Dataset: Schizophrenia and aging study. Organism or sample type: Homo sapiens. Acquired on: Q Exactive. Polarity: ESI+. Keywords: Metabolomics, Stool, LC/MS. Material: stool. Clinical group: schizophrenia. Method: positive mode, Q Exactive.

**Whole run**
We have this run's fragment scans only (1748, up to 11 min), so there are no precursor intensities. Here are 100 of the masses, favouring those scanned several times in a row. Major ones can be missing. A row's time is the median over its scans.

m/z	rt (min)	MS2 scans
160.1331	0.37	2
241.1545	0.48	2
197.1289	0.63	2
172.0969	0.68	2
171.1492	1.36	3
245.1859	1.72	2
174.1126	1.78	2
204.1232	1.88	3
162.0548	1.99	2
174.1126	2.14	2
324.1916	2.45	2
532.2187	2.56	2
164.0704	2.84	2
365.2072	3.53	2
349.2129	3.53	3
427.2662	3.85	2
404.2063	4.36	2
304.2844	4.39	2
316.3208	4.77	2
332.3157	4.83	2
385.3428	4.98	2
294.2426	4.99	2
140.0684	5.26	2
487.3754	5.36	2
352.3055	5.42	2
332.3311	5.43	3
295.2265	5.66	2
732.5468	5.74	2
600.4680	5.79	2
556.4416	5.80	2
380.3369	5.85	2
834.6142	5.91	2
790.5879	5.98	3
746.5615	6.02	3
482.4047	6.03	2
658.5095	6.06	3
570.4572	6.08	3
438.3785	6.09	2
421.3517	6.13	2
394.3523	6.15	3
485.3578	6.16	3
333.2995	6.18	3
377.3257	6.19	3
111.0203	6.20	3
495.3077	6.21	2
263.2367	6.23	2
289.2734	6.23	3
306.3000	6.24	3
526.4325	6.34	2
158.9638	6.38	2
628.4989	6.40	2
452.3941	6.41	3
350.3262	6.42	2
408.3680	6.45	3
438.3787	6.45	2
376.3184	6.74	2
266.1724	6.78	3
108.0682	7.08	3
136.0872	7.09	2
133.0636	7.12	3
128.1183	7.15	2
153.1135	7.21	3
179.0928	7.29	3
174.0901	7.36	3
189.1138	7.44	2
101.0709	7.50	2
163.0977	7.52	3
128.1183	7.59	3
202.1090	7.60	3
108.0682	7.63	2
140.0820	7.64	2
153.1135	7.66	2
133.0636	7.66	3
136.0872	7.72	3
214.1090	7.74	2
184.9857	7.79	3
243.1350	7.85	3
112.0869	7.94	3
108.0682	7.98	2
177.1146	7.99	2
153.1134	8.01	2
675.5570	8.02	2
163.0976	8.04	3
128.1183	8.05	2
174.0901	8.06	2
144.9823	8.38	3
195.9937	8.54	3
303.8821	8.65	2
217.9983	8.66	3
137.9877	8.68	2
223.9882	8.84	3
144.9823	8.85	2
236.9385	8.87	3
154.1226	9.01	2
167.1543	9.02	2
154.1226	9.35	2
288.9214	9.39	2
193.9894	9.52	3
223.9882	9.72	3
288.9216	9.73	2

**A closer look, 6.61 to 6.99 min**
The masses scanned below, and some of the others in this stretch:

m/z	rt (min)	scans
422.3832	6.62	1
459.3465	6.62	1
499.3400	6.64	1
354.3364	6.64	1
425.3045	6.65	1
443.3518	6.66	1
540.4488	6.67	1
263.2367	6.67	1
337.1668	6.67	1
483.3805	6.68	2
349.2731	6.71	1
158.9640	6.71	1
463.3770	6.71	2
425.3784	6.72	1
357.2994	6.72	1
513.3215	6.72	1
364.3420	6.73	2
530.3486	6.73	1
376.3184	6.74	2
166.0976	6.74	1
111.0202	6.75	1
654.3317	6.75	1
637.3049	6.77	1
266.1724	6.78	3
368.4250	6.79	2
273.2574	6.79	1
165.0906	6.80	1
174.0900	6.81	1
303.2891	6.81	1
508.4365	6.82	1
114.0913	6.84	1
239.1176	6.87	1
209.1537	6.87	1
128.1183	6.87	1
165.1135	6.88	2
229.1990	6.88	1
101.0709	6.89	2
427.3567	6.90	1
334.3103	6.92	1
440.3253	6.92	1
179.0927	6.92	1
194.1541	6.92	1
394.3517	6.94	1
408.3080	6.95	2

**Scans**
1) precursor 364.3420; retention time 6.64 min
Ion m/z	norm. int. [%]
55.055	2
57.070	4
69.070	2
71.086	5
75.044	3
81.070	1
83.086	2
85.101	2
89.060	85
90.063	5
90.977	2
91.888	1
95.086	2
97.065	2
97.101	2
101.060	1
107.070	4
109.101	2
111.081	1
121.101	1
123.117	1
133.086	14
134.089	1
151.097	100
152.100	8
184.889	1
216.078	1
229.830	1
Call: [M+NH4]+ of C20H42O4; a weak lead is 2-[2-(2-tetradecoxyethoxy)ethoxy]ethanol, CCCCCCCCCCCCCCOCCOCCOCCO or something close to it. Confidence 0.51. Class: Organooxygen compounds.
Peaks:
  71.086 C5H11+
  151.097 C6H15O4+

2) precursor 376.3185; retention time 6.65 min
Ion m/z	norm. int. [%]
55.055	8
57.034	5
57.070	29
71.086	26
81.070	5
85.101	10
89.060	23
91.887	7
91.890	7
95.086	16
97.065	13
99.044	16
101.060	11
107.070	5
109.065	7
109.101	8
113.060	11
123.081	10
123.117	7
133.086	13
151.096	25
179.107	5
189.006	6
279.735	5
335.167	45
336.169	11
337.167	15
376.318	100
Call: Composition C22H43NNaO2+; not identified further. This ion alone may not settle the call. Confidence 0.98.
Peaks:
  55.055 C4H7+
  57.034 C3H5O+
  57.070 C4H9+
  71.086 C5H11+
  81.070 C6H9+
  85.101 C6H13+
  95.086 C7H11+
  97.065 C6H9O+
  99.044 C5H7O2+
  101.060 C5H9O2+
  109.065 C7H9O+
  109.101 C8H13+
  113.060 C6H9O2+
  123.081 C8H11O+
  123.117 C9H15+
  376.318 precursor

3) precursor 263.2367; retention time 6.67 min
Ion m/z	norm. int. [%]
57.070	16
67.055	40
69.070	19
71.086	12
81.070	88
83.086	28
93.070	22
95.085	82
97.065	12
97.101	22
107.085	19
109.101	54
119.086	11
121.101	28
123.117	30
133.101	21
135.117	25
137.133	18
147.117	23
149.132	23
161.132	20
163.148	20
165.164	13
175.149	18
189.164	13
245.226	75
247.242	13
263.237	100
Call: Composition C18H31O+; not identified further. Confidence 1.00. Class: Fatty Acyls.
Peaks:
  57.070 C4H9+
  67.055 C5H7+
  69.070 C5H9+
  71.086 C5H11+
  81.070 C6H9+
  83.086 C6H11+
  93.070 C7H9+
  95.085 C7H11+
  97.065 C6H9O+
  97.101 C7H13+
  107.085 C8H11+
  109.101 C8H13+
  119.086 C9H11+
  121.101 C9H13+
  123.117 C9H15+
  133.101 C10H13+
  135.117 C10H15+
  137.133 C10H17+
  147.117 C11H15+
  149.132 C11H17+
  161.132 C12H17+
  163.148 C12H19+
  165.164 C12H21+ (C6H10O lost)
  175.149 C13H19+ (C5H12O lost)
  189.164 C14H21+ (C4H10O lost)
  245.226 C18H29+ (H2O lost)
  263.237 precursor

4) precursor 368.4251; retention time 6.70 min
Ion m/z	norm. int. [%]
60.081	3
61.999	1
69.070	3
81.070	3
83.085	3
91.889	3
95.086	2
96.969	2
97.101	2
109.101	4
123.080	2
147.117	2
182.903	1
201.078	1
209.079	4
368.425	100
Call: Tentative composition C25H54N+. This scan alone may not settle the call.

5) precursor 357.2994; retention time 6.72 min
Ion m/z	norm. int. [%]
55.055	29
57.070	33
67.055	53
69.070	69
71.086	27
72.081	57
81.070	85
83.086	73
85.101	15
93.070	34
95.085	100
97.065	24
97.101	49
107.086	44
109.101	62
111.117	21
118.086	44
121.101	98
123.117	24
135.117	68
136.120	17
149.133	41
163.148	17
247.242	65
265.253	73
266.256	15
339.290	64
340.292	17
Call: Lipid MG 18:1 (C21H40O4, [M+H]+); chains and positions are not fixed. Confidence 0.95.
Peaks:
  55.055 C4H7+
  57.070 C4H9+
  67.055 C5H7+
  69.070 C5H9+
  71.086 C5H11+
  81.070 C6H9+
  83.086 C6H11+
  85.101 C6H13+
  93.070 C7H9+
  95.085 C7H11+
  97.065 C6H9O+
  97.101 C7H13+
  107.086 C8H11+
  109.101 C8H13+
  111.117 C8H15+
  121.101 C9H13+
  123.117 C9H15+
  135.117 C10H15+
  149.133 C11H17+
  163.148 C12H19+
  247.242 C18H31+
  265.253 C18H33O+ (C3H8O3 lost)
  339.290 C21H39O3+ (H2O lost)

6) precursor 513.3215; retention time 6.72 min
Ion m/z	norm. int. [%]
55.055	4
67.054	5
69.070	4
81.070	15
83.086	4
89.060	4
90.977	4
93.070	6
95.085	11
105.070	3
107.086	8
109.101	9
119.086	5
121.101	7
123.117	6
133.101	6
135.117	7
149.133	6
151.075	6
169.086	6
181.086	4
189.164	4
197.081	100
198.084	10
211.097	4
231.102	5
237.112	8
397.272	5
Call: Likely formula C31H44O6 ([M+H]+, ion C31H45O6+). This scan alone may not settle the call. Confidence 0.72.
Peaks:
  55.055 C4H7+
  67.054 C5H7+
  69.070 C5H9+
  81.070 C6H9+
  93.070 C7H9+
  95.085 C7H11+
  107.086 C8H11+
  109.101 C8H13+
  119.086 C9H11+
  121.101 C9H13+
  123.117 C9H15+
  133.101 C10H13+
  135.117 C10H15+
  149.133 C11H17+
  151.075 C9H11O2+
  169.086 C9H13O3+
  197.081 C10H13O4+
  231.102 C14H15O3+
  237.112 C13H17O4+

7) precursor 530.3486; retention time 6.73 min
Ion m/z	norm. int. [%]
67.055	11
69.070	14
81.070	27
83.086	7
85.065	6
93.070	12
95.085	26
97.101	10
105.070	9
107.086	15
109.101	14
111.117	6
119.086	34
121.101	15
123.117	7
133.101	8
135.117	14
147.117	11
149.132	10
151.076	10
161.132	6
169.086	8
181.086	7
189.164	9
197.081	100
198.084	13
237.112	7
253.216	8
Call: Elutes with scan 6, and the two masses fit one molecule, C31H44O6, as [M+H]+ there and [M+NH4]+ here. So this ion is probably C31H48NO6+.
Peaks:
  67.055 C5H7+
  69.070 C5H9+
  81.070 C6H9+
  83.086 C6H11+
  85.065 C5H9O+
  93.070 C7H9+
  95.085 C7H11+
  97.101 C7H13+
  105.070 C8H9+
  107.086 C8H11+
  109.101 C8H13+
  111.117 C8H15+
  119.086 C9H11+
  121.101 C9H13+
  123.117 C9H15+
  133.101 C10H13+
  135.117 C10H15+
  147.117 C11H15+
  149.132 C11H17+
  151.076 C9H11O2+
  161.132 C12H17+
  169.086 C9H13O3+
  181.086 C10H13O3+
  189.164 C14H21+
  197.081 C10H13O4+
  237.112 C13H17O4+
  253.216 C16H29O2+

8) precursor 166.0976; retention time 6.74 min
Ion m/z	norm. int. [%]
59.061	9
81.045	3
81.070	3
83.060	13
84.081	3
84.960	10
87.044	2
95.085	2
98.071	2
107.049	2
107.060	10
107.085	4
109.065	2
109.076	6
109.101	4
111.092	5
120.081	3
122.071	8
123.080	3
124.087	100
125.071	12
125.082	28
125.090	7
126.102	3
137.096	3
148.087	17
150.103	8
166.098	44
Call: Likely formula C8H11N3O ([M+H]+, ion C8H12N3O+). Confidence 0.88.
Peaks:
  59.061 C2H7N2+
  83.060 C4H7N2+ (C4H5NO lost)
  107.060 C6H7N2+ (C2H5NO lost)
  109.076 C6H9N2+ (C2H3NO lost)
  111.092 C6H11N2+ (C2HNO lost)
  122.071 C6H8N3+ (C2H4O lost)
  124.087 C6H10N3+ (C2H2O lost)
  125.071 C6H9N2O+ (C2H3N lost)
  148.087 C8H10N3+ (H2O lost)
  166.098 precursor
Ranked candidates for C8H11N3O [M+H]+:
  N-(2,5-dimethylpyrimidin-4-yl)acetamide, CC(=O)Nc1nc(C)ncc1C (in silico) 9%
  CC(=O)Nc1cnc(C)nc1C (in silico) 4%
  CC(=O)Nc1nc(C)cnc1C (in silico) 4%
  something else 83%

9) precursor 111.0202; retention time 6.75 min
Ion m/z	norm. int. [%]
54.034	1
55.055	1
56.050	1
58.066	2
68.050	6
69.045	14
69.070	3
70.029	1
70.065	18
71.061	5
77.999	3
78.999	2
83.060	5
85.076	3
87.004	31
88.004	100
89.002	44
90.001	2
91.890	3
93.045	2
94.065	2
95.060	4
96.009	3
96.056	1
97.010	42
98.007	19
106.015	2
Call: No formula scored well. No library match.

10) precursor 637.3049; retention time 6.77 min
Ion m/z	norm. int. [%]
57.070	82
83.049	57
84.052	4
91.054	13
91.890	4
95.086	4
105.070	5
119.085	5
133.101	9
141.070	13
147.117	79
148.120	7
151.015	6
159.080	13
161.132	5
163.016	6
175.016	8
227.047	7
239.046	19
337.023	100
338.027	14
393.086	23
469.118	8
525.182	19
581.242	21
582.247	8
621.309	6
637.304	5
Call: Tentative composition C33H51O8P2+. Confidence 0.66.
Peaks:
  57.070 C4H9+
  83.049 C5H7O+
  91.054 C7H7+
  95.086 C7H11+
  105.070 C8H9+
  119.085 C9H11+
  133.101 C10H13+
  141.070 C11H9+
  147.117 C11H15+
  151.015 C4H8O4P+
  159.080 C11H11O+
  161.132 C12H17+
  163.016 C5H8O4P+
  175.016 C6H8O4P+
  227.047 C10H12O4P+
  239.046 C11H12O4P+
  337.023 C11H15O8P2+
  393.086 C15H23O8P2+
  469.118 C21H27O8P2+
  525.182 C25H35O8P2+
  581.242 C29H43O8P2+ (C4H8 lost)
  637.304 precursor
Ranked candidates for C33H50O8P2 [M+H]+:
  CC(C)(C)c1ccc(OP2(=O)OCC3(CO2)COP(=O)(Oc2ccc(C(C)(C)C)cc2C(C)(C)C)OC3)c(C(C)(C)C)c1 49%
  something else 51%

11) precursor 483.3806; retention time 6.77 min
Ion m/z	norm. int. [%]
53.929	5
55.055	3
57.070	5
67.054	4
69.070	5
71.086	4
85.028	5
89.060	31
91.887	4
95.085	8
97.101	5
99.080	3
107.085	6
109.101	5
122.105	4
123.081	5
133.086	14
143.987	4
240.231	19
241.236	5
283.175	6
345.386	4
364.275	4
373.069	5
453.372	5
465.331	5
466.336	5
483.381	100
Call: Tentative composition C30H52NaO3+. Confidence 0.57.
Peaks:
  55.055 C4H7+
  57.070 C4H9+
  67.054 C5H7+
  69.070 C5H9+
  71.086 C5H11+
  85.028 C4H5O2+
  95.085 C7H11+
  97.101 C7H13+
  99.080 C6H11O+
  107.085 C8H11+
  109.101 C8H13+
  123.081 C8H11O+
  453.372 C29H50NaO2+ (CH2O lost)
  483.381 precursor

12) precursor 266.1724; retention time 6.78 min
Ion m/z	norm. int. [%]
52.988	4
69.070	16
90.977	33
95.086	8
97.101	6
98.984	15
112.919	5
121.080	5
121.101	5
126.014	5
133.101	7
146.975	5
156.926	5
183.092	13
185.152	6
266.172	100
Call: Tentative composition C13H25NNaO3+. This ion alone may not settle the call.

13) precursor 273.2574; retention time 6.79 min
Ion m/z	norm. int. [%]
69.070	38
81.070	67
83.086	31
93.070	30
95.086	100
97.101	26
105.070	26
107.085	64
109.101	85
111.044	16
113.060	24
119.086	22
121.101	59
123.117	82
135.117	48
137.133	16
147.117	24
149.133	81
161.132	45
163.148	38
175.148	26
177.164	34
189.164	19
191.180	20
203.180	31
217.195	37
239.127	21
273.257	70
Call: Composition C20H33+; not identified further. Confidence 1.00.
Peaks:
  69.070 C5H9+
  81.070 C6H9+
  83.086 C6H11+
  93.070 C7H9+
  95.086 C7H11+
  97.101 C7H13+
  105.070 C8H9+
  107.085 C8H11+
  109.101 C8H13+
  119.086 C9H11+
  121.101 C9H13+
  123.117 C9H15+
  135.117 C10H15+
  137.133 C10H17+
  147.117 C11H15+
  149.133 C11H17+
  161.132 C12H17+
  163.148 C12H19+
  175.148 C13H19+ (C7H14 lost)
  177.164 C13H21+ (C7H12 lost)
  189.164 C14H21+ (C6H12 lost)
  191.180 C14H23+ (C6H10 lost)
  203.180 C15H23+ (C5H10 lost)
  217.195 C16H25+ (C4H8 lost)
  273.257 precursor

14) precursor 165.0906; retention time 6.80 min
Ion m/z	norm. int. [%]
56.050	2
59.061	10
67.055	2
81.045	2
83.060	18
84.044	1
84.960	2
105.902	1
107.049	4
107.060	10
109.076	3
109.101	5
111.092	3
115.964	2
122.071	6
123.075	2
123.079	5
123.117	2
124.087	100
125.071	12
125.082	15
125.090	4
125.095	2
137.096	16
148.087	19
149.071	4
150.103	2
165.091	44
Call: Tentative composition C10H13O2+. This scan alone may not settle the call.

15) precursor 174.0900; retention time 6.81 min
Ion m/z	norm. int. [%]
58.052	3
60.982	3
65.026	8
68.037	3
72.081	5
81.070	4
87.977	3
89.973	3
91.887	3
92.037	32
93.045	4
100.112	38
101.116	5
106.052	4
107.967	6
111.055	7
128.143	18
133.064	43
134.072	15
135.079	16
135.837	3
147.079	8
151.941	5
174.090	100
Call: Losses from the precursor: HCN to 147.079. By mass alone: 134.072 C7H8N3+, 100.112 C6H14N+, 81.070 C6H9+, 72.081 C4H10N+. No formula scored well. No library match.

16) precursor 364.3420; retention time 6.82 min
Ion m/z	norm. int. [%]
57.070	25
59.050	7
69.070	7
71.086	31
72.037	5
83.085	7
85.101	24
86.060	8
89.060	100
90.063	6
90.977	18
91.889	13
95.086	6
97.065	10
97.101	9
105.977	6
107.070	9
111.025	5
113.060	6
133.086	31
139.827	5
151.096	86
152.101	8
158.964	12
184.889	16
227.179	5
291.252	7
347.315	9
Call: [M+NH4]+ of C20H42O4; a weak lead is 2-[2-(2-tetradecoxyethoxy)ethoxy]ethanol, CCCCCCCCCCCCCCOCCOCCOCCO or something close to it. Confidence 0.67. Class: Organooxygen compounds.
Peaks:
  57.070 C4H9+
  59.050 C3H7O+
  69.070 C5H9+
  71.086 C5H11+
  83.085 C6H11+
  85.101 C6H13+
  95.086 C7H11+
  97.065 C6H9O+
  97.101 C7H13+
  107.070 C4H11O3+
  113.060 C6H9O2+
  151.096 C6H15O4+
  291.252 C16H35O4+ (C4H11N lost)
  347.315 C20H43O4+ (NH3 lost)

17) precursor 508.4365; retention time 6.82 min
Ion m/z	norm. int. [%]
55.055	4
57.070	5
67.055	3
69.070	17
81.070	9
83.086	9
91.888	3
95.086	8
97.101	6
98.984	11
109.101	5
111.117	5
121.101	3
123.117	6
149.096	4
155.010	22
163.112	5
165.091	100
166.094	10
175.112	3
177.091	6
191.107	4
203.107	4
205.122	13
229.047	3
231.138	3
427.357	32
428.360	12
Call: Likely formula C31H54O4 ([M+NH4]+, ion C31H58NO4+). Confidence 0.84. Class: Prenol lipids.
Peaks:
  57.070 C4H9+
  69.070 C5H9+
  81.070 C6H9+
  83.086 C6H11+
  95.086 C7H11+
  97.101 C7H13+
  109.101 C8H13+
  111.117 C8H15+
  123.117 C9H15+
  149.096 C10H13O+
  163.112 C11H15O+
  165.091 C10H13O2+
  177.091 C11H13O2+
  191.107 C12H15O2+
  205.122 C13H17O2+
  427.357 C29H47O2+

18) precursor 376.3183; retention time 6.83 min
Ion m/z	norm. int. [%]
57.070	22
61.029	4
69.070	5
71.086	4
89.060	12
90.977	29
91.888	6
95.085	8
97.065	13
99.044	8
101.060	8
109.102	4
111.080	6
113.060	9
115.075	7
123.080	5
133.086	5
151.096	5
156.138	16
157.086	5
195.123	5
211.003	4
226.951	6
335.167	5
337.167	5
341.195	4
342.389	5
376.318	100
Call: Tentative composition C22H43NNaO2+. This ion alone may not settle the call. Confidence 0.90.
Peaks:
  57.070 C4H9+
  61.029 C2H5O2+
  69.070 C5H9+
  71.086 C5H11+
  95.085 C7H11+
  97.065 C6H9O+
  99.044 C5H7O2+
  101.060 C5H9O2+
  109.102 C8H13+
  111.080 C7H11O+
  113.060 C6H9O2+
  115.075 C6H11O2+
  123.080 C8H11O+
  156.138 C9H18NO+
  376.318 precursor

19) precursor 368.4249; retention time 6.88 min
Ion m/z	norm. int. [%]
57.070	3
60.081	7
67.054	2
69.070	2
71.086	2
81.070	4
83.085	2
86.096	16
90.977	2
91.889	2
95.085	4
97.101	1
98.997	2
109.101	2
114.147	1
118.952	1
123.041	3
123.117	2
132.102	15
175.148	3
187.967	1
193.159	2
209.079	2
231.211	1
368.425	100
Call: Tentative composition C25H54N+.

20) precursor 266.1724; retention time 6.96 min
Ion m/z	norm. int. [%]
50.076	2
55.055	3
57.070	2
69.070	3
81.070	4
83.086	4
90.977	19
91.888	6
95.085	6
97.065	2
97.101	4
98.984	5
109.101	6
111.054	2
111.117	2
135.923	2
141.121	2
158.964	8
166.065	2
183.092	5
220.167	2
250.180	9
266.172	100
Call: Composition C13H25NNaO3+; not identified further. This ion alone may not settle the call.

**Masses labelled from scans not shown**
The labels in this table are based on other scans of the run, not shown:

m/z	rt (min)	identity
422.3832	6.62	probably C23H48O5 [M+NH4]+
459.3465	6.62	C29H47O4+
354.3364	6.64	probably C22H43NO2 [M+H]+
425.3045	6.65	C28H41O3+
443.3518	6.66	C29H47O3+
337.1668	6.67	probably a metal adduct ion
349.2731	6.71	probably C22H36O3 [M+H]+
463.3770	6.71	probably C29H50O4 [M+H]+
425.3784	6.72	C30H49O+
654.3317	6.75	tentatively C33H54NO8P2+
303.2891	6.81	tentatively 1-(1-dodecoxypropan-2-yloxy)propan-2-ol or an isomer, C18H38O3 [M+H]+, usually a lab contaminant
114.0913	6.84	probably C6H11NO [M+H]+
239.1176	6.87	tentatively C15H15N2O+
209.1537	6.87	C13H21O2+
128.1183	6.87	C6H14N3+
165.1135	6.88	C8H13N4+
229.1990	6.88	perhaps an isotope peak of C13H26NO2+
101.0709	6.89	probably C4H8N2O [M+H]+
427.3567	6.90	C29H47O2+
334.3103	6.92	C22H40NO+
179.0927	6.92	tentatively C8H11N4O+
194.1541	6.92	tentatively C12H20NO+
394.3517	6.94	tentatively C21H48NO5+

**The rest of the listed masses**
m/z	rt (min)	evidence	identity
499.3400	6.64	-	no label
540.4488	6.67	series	likely a PEG-type polymer or detergent, one of a series with steps of C2H4O
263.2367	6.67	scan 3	C18H31O+
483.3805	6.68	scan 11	tentatively C30H52NaO3+
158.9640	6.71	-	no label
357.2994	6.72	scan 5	MG 18:1, C21H40O4 [M+H]+
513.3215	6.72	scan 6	probably C31H44O6 [M+H]+
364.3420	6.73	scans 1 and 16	tentatively 2-[2-(2-tetradecoxyethoxy)ethoxy]ethanol or an isomer, C20H42O4 [M+NH4]+, usually a lab contaminant
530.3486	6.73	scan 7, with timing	probably [M+NH4]+ of the molecule that gives 513.3215 (C31H44O6)
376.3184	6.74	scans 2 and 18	probably C22H43NNaO2+
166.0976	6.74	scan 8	probably C8H11N3O [M+H]+
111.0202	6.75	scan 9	no label
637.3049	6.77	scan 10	tentatively C33H51O8P2+
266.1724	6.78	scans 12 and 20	tentatively C13H25NNaO3+
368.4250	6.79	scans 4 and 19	tentatively C25H54N+
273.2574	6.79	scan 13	C20H33+
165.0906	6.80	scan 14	tentatively C10H13O2+
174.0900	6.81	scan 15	no label
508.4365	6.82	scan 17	probably C31H54O4 [M+NH4]+
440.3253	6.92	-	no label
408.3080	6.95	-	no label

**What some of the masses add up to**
- At 6.72 min, 2 masses probably come from one molecule, C31H44O6: 513.3215 [M+H]+ and 530.3486 [M+NH4]+.